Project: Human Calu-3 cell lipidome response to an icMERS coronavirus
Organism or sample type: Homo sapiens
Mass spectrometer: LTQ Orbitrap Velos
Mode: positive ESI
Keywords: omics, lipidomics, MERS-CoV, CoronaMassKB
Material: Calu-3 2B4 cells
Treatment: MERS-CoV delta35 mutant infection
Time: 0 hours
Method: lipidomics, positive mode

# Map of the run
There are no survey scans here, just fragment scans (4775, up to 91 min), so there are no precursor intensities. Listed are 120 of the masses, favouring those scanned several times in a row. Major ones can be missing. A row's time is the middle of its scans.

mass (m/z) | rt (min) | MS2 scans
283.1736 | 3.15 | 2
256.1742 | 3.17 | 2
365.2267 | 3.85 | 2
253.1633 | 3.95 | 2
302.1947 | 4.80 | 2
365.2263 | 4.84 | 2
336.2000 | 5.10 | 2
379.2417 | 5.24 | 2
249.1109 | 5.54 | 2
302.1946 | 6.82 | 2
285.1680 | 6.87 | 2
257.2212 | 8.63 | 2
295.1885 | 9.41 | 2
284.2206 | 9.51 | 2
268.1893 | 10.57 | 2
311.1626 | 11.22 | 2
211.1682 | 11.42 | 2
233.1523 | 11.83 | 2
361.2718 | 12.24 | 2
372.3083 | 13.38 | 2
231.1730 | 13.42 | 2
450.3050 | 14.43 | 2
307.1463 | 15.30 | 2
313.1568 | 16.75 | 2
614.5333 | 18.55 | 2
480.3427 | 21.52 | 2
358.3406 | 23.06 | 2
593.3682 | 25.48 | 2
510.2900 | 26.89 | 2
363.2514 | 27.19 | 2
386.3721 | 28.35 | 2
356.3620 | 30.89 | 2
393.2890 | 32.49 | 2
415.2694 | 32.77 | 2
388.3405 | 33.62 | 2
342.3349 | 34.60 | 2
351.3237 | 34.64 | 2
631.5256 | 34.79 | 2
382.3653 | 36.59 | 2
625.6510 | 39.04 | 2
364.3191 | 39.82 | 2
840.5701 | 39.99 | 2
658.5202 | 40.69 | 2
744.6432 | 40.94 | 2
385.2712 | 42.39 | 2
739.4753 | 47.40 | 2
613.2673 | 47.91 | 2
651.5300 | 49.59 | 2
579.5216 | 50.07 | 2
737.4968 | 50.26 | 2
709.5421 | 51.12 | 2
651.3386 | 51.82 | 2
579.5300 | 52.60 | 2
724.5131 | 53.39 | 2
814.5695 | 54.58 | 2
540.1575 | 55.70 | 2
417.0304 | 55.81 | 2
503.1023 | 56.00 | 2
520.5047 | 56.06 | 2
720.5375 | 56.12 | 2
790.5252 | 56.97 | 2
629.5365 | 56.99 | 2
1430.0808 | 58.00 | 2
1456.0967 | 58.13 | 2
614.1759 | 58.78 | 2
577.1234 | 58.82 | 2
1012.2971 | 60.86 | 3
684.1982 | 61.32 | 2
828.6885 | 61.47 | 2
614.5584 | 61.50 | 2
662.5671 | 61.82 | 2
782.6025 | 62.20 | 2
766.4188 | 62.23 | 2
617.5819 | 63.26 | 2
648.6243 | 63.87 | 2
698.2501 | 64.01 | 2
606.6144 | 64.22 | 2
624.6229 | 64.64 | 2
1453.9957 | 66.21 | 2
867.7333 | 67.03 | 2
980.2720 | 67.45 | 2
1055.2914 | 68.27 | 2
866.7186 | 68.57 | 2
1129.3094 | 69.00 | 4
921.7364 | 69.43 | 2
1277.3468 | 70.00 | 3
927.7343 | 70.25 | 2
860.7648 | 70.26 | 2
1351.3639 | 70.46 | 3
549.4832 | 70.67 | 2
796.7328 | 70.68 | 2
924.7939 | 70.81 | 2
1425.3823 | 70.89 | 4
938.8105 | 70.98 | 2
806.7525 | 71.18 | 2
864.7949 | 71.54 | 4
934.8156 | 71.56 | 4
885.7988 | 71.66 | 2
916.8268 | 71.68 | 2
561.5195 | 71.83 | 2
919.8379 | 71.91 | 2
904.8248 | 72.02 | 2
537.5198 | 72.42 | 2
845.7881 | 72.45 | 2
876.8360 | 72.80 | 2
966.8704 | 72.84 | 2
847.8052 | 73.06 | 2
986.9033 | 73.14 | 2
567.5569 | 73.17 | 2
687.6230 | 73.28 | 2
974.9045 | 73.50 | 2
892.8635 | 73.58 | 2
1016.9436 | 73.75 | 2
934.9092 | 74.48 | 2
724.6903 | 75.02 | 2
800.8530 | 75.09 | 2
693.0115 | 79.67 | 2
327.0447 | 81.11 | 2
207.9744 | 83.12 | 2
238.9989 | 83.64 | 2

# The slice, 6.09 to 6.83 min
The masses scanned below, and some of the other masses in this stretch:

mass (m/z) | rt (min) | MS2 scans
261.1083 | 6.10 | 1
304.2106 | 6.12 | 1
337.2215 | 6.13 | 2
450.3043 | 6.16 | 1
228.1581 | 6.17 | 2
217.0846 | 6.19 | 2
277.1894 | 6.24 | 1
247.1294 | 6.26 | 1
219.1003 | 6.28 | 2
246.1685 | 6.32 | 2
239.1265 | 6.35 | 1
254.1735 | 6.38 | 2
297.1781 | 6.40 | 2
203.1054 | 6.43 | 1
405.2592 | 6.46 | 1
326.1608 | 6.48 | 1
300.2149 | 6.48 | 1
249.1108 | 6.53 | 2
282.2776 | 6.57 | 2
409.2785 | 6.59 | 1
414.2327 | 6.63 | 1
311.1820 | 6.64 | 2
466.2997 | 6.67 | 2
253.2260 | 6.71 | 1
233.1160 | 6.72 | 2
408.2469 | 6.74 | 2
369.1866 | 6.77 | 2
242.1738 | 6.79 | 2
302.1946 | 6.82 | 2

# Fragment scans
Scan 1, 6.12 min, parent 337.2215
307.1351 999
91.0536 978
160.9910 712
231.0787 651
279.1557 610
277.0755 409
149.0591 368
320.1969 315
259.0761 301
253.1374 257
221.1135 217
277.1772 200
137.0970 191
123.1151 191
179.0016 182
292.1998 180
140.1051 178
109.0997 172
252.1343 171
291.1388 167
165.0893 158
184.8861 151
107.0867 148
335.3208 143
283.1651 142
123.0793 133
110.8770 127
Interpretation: Losses from the precursor: NH3 to 320.1969. Fragments with one fitting formula: 91.0536 C7H7+. Often a marker: 91.0536 (benzyl or tropylium); isomers are possible. Formula: undetermined. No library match.

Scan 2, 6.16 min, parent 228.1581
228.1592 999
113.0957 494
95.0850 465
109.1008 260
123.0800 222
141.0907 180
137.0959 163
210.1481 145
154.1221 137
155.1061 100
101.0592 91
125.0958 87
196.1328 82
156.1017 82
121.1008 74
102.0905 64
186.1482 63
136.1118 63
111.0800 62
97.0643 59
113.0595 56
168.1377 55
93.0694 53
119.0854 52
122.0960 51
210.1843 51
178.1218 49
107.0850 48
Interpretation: Ion C12H22NO3+, likely [M+H]+ of C12H21NO3; structure open.
Annotated peaks:
- 93.0694 C7H9+
- 95.0850 C7H11+
- 97.0643 C6H9O+
- 101.0592 C5H9O2+
- 102.0905 C5H12NO+
- 107.0850 C8H11+
- 109.1008 C8H13+
- 111.0800 C7H11O+
- 113.0595 C6H9O2+
- 113.0957 C7H13O+
- 119.0854 C9H11+
- 121.1008 C9H13+
- 122.0960 C8H12N+
- 123.0800 C8H11O+
- 125.0958 C8H13O+
- 136.1118 C9H14N+
- 137.0959 C9H13O+
- 141.0907 C8H13O2+
- 154.1221 C9H16NO+
- 155.1061 C9H15O2+
- 156.1017 C8H14NO2+
- 168.1377 C10H18NO+
- 178.1218 C11H16NO+
- 186.1482 C10H20NO2+
- 196.1328 C11H18NO2+
- 210.1481 C12H20NO2+
- 228.1592 precursor

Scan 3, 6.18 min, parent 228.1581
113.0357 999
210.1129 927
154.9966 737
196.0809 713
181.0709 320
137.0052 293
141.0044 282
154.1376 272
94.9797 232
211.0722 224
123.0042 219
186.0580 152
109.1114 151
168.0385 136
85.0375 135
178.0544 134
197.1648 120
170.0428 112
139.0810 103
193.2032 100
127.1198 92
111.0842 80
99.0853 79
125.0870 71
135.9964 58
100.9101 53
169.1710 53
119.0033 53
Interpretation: Ion formula C12H22NO3+; adduct and structure open. This scan alone may not settle the call. Much of the strong signal is not assigned to this ion.

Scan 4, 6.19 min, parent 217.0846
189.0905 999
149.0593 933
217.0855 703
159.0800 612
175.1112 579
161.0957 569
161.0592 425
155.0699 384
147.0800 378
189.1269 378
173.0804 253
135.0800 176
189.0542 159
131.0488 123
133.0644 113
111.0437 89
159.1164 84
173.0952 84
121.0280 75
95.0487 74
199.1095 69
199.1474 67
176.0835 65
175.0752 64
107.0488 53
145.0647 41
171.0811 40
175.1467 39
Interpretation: Ion formula C13H13O3+; adduct and structure open.
Ranked candidates:
- 2-(4-ethoxybenzoyl)cyclopropane-1-carboxylic acid, CCOc1ccc(C(=O)C2CC2C(=O)O)cc1 as [M+H-H2O]+, p=8%
- 5-(4-ethoxyphenyl)furan-2-carbaldehyde, CCOc1ccc(-c2ccc(C=O)o2)cc1 as [M+H]+, p=3%
- not listed, p=89%
Annotated peaks:
- 95.0487 C6H7O+
- 107.0488 C7H7O+
- 111.0437 C6H7O2+
- 121.0280 C7H5O2+
- 131.0488 C9H7O+
- 133.0644 C9H9O+
- 135.0800 C9H11O+
- 145.0647 C10H9O+
- 147.0800 C10H11O+
- 149.0593 C9H9O2+
- 159.0800 C11H11O+
- 161.0592 C10H9O2+
- 161.0957 C11H13O+
- 173.0952 C12H13O+
- 175.0752 C11H11O2+
- 189.0542 C11H9O3+
- 189.0905 C12H13O2+
- 217.0855 precursor

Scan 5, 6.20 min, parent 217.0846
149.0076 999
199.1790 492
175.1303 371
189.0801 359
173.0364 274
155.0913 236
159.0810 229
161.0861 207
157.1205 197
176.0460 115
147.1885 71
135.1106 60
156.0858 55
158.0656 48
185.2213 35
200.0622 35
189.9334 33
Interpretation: Ion formula C13H13O3+; adduct and structure open. This scan alone may not settle the call. Much of the strong signal is not assigned to this ion.

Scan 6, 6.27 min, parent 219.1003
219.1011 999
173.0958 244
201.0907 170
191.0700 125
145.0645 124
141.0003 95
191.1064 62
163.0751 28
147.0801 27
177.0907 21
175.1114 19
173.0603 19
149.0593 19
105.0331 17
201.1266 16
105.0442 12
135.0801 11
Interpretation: Ion formula C13H15O3+; adduct and structure open.
Annotated peaks:
- 105.0331 C7H5O+
- 135.0801 C9H11O+
- 145.0645 C10H9O+
- 147.0801 C10H11O+
- 149.0593 C9H9O2+
- 163.0751 C10H11O2+
- 173.0958 C12H13O+
- 175.1114 C12H15O+
- 177.0907 C11H13O2+
- 191.0700 C11H11O3+
- 191.1064 C12H15O2+
- 201.0907 C13H13O2+
- 219.1011 precursor

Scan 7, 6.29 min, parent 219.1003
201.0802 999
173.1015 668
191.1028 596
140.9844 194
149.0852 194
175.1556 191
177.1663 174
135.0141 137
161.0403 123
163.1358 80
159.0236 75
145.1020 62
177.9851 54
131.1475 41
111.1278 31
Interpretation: Ion formula C13H15O3+; adduct and structure open. This scan alone may not settle the call. Much of the strong signal is not assigned to this ion.

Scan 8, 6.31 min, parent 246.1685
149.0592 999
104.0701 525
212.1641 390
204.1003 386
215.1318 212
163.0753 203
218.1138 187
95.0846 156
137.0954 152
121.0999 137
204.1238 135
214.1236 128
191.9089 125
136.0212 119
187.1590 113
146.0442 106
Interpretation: Tentative composition C12H24NO4+.

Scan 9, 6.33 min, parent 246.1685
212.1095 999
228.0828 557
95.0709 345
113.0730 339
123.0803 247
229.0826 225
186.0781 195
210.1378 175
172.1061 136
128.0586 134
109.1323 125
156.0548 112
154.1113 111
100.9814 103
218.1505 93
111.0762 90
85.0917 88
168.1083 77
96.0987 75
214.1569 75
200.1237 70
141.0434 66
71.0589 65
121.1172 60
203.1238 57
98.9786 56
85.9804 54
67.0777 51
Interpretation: Tentative composition C12H24NO4+. Much of the strong signal is not assigned to this ion.

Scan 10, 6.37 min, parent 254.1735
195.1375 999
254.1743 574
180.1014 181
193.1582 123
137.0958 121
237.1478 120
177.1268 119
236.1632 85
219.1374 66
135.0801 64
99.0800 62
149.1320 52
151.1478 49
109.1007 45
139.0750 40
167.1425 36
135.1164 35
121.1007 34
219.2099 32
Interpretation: Ion formula C14H24NO3+; adduct and structure open.
Annotated peaks:
- 99.0800 C6H11O+
- 109.1007 C8H13+
- 135.0801 C9H11O+
- 137.0958 C9H13O+
- 149.1320 C11H17+
- 151.1478 C11H19+
- 177.1268 C12H17O+
- 180.1014 C10H14NO2+
- 193.1582 C13H21O+
- 195.1375 C12H19O2+
- 219.1374 C14H19O2+
- 236.1632 C14H22NO2+
- 237.1478 C14H21O3+
- 254.1743 precursor

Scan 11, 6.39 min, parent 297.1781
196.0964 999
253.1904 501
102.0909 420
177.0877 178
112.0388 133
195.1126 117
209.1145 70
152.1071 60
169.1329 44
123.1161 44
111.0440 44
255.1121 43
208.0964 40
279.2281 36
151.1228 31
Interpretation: Ion formula C15H25N2O4+; adduct and structure open.
Annotated peaks:
- 102.0909 C5H12NO+
- 111.0440 C6H7O2+
- 112.0388 C5H6NO2+
- 123.1161 C9H15+
- 152.1071 C9H14NO+
- 169.1329 C9H17N2O+
- 195.1126 C10H15N2O2+
- 196.0964 C10H14NO3+
- 253.1904 C14H25N2O2+

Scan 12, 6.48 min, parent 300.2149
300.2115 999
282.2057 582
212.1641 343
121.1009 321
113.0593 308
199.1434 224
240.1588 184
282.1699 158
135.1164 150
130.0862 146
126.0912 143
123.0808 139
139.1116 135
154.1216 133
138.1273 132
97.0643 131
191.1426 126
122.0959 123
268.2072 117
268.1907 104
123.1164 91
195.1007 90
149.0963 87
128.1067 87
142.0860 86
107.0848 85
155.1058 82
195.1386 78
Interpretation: Ion formula C16H30NO4+; adduct and structure open.
Annotated peaks:
- 97.0643 C6H9O+
- 107.0848 C8H11+
- 113.0593 C6H9O2+
- 121.1009 C9H13+
- 122.0959 C8H12N+
- 123.0808 C8H11O+
- 123.1164 C9H15+
- 126.0912 C7H12NO+
- 128.1067 C7H14NO+
- 130.0862 C6H12NO2+
- 135.1164 C10H15+
- 138.1273 C9H16N+
- 139.1116 C9H15O+
- 142.0860 C7H12NO2+
- 149.0963 C10H13O+
- 154.1216 C9H16NO+
- 155.1058 C9H15O2+
- 191.1426 C13H19O+
- 212.1641 C12H22NO2+
- 240.1588 C13H22NO3+
- 268.1907 C15H26NO3+
- 282.2057 C16H28NO3+

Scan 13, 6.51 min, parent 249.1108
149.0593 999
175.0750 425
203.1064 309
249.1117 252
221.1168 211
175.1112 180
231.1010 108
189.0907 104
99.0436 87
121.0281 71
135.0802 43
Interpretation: Ion formula C14H17O4+; adduct and structure open.
Annotated peaks:
- 99.0436 C5H7O2+
- 121.0281 C7H5O2+
- 135.0802 C9H11O+
- 149.0593 C9H9O2+
- 175.0750 C11H11O2+
- 175.1112 C12H15O+
- 189.0907 C12H13O2+
- 203.1064 C13H15O2+
- 221.1168 C13H17O3+
- 231.1010 C14H15O3+
- 249.1117 precursor

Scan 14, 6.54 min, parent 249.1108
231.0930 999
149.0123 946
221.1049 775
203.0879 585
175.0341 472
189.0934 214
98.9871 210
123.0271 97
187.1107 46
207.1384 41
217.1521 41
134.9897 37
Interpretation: Ion formula C14H17O4+; adduct and structure open. This scan alone may not settle the call. Much of the strong signal is not assigned to this ion.

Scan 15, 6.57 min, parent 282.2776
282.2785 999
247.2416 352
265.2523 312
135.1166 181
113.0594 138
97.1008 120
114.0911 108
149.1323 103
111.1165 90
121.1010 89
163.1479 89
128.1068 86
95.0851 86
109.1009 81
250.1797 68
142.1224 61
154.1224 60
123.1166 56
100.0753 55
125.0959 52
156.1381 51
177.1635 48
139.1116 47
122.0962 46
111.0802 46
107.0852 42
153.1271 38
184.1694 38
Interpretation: [M+H]+ of FA 18:1 amide, C18H35NO; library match, given at the level the spectrum supports. Class: fatty acid amide.
Annotated peaks:
- 95.0851 C7H11+
- 97.1008 C7H13+
- 100.0753 C5H10NO+
- 107.0852 C8H11+
- 109.1009 C8H13+
- 111.0802 C7H11O+
- 111.1165 C8H15+
- 114.0911 C6H12NO+
- 121.1010 C9H13+
- 123.1166 C9H15+
- 125.0959 C8H13O+
- 128.1068 C7H14NO+
- 135.1166 C10H15+
- 139.1116 C9H15O+
- 142.1224 C8H16NO+
- 149.1323 C11H17+
- 153.1271 C10H17O+
- 156.1381 C9H18NO+
- 184.1694 C11H22NO+
- 247.2416 C18H31+
- 265.2523 C18H33O+
- 282.2785 precursor

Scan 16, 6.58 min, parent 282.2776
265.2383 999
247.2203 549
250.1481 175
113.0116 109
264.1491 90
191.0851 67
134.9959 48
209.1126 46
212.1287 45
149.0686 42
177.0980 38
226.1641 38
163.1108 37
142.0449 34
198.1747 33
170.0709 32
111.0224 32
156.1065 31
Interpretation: Tentative composition C18H36NO+.

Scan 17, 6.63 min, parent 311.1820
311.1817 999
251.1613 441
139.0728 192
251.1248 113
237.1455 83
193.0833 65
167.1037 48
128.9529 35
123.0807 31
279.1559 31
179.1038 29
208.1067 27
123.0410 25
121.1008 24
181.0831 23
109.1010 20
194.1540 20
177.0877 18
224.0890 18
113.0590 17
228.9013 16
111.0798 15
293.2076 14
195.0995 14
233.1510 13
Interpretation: Losses from the precursor: C2H4O2 to 251.1613. Fragments with one fitting formula: 121.1008 C9H13+. Formula: undetermined. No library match.

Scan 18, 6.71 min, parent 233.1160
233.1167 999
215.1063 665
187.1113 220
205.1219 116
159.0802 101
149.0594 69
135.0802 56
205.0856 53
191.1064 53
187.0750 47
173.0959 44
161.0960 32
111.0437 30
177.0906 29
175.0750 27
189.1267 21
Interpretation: Ion formula C14H17O3+; adduct and structure open.
Annotated peaks:
- 111.0437 C6H7O2+
- 135.0802 C9H11O+
- 149.0594 C9H9O2+
- 159.0802 C11H11O+
- 161.0960 C11H13O+
- 173.0959 C12H13O+
- 175.0750 C11H11O2+
- 177.0906 C11H13O2+
- 187.0750 C12H11O2+
- 187.1113 C13H15O+
- 191.1064 C12H15O2+
- 205.0856 C12H13O3+
- 205.1219 C13H17O2+
- 215.1063 C14H15O2+
- 233.1167 precursor

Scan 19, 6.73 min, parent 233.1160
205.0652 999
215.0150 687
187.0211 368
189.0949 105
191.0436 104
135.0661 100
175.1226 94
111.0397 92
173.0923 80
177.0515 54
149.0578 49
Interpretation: Ion formula C14H17O3+; adduct and structure open. This scan alone may not settle the call. Much of the strong signal is not assigned to this ion.

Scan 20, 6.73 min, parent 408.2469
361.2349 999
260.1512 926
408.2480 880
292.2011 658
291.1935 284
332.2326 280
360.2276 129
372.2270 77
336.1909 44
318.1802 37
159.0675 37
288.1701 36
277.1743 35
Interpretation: Formula candidates: C21H34N3O5+ 0.86. Top candidate: [M+H]+ of C21H33N3O5. Assuming C21H34N3O5+: fragments: 372.2270 C21H30N3O3+, 360.2276 C20H30N3O3+, 336.1909 C17H26N3O4+, 332.2326 C19H30N3O2+, 292.2011 C16H26N3O2+. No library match.

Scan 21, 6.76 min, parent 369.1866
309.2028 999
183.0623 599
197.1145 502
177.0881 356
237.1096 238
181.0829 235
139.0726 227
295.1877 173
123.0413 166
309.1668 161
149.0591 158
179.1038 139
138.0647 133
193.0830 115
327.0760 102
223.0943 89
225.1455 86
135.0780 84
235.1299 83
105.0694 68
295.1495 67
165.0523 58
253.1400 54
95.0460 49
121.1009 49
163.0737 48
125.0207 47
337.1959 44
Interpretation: Tentative composition C17H30NaO7+.
Annotated peaks:
- 95.0460 C4H8NaO+
- 105.0694 C8H9+
- 121.1009 C9H13+
- 123.0413 C5H8NaO2+
- 125.0207 C4H6NaO3+
- 135.0780 C7H12NaO+
- 139.0726 C6H12NaO2+
- 149.0591 C9H9O2+
- 165.0523 C7H10NaO3+
- 177.0881 C9H14NaO2+
- 179.1038 C9H16NaO2+
- 181.0829 C8H14NaO3+
- 183.0623 C7H12NaO4+
- 193.0830 C9H14NaO3+
- 197.1145 C9H18NaO3+
- 223.0943 C10H16NaO4+
- 225.1455 C11H22NaO3+
- 235.1299 C12H20NaO3+
- 237.1096 C11H18NaO4+
- 253.1400 C12H22NaO4+
- 295.1495 C14H24NaO5+
- 295.1877 C15H28NaO4+
- 309.1668 C15H26NaO5+

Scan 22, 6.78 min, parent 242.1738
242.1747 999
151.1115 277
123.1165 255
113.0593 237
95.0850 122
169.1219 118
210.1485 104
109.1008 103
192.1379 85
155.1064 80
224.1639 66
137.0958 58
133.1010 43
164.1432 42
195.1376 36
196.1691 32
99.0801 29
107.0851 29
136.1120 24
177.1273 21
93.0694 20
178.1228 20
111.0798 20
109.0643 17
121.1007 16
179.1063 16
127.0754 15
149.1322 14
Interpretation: Ion C13H24NO3+, likely [M+H]+ of C13H23NO3; structure open.
Annotated peaks:
- 93.0694 C7H9+
- 95.0850 C7H11+
- 99.0801 C6H11O+
- 107.0851 C8H11+
- 109.0643 C7H9O+
- 109.1008 C8H13+
- 111.0798 C7H11O+
- 113.0593 C6H9O2+
- 121.1007 C9H13+
- 123.1165 C9H15+
- 127.0754 C7H11O2+
- 133.1010 C10H13+
- 136.1120 C9H14N+
- 137.0958 C9H13O+
- 149.1322 C11H17+
- 151.1115 C10H15O+
- 155.1064 C9H15O2+
- 164.1432 C11H18N+
- 169.1219 C10H17O2+
- 177.1273 C12H17O+
- 178.1228 C11H16NO+
- 179.1063 C11H15O2+
- 192.1379 C12H18NO+
- 195.1376 C12H19O2+
- 196.1691 C12H22NO+
- 210.1485 C12H20NO2+
- 224.1639 C13H22NO2+
- 242.1747 precursor

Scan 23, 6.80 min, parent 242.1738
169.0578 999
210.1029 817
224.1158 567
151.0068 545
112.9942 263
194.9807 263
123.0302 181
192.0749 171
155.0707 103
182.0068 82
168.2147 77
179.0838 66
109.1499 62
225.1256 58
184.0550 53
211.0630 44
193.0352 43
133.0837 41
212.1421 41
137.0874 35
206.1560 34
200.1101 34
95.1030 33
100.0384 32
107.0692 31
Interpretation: Tentative composition C13H24NO3+. Much of the strong signal is not assigned to this ion.

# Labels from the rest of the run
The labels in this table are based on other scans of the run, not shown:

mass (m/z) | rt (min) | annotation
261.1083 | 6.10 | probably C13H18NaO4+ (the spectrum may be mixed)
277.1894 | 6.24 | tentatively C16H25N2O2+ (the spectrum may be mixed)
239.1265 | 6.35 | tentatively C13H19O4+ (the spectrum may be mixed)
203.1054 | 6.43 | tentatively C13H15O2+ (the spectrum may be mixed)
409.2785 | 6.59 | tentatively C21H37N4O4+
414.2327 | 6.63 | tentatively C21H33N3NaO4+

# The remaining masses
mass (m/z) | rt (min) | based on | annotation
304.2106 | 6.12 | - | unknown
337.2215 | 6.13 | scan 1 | unknown
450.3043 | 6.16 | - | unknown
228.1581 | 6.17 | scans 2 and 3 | probably C12H21NO3 [M+H]+
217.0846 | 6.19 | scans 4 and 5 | C13H13O3+
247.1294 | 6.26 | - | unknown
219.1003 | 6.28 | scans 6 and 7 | C13H15O3+
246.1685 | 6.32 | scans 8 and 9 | tentatively C12H24NO4+
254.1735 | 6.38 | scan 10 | C14H24NO3+
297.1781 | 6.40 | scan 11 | C15H25N2O4+
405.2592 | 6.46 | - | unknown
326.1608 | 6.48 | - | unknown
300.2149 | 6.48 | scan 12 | C16H30NO4+
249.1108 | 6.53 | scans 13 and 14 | C14H17O4+
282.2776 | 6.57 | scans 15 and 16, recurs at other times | putatively FA 18:1 amide, C18H35NO [M+H]+, usually a lab contaminant (perhaps background, or a peak's tail)
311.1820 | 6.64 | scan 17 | unknown
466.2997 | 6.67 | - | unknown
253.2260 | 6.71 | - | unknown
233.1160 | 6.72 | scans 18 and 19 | C14H17O3+
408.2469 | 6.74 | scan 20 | unknown
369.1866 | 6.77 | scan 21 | tentatively C17H30NaO7+
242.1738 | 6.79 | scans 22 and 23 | probably C13H23NO3 [M+H]+
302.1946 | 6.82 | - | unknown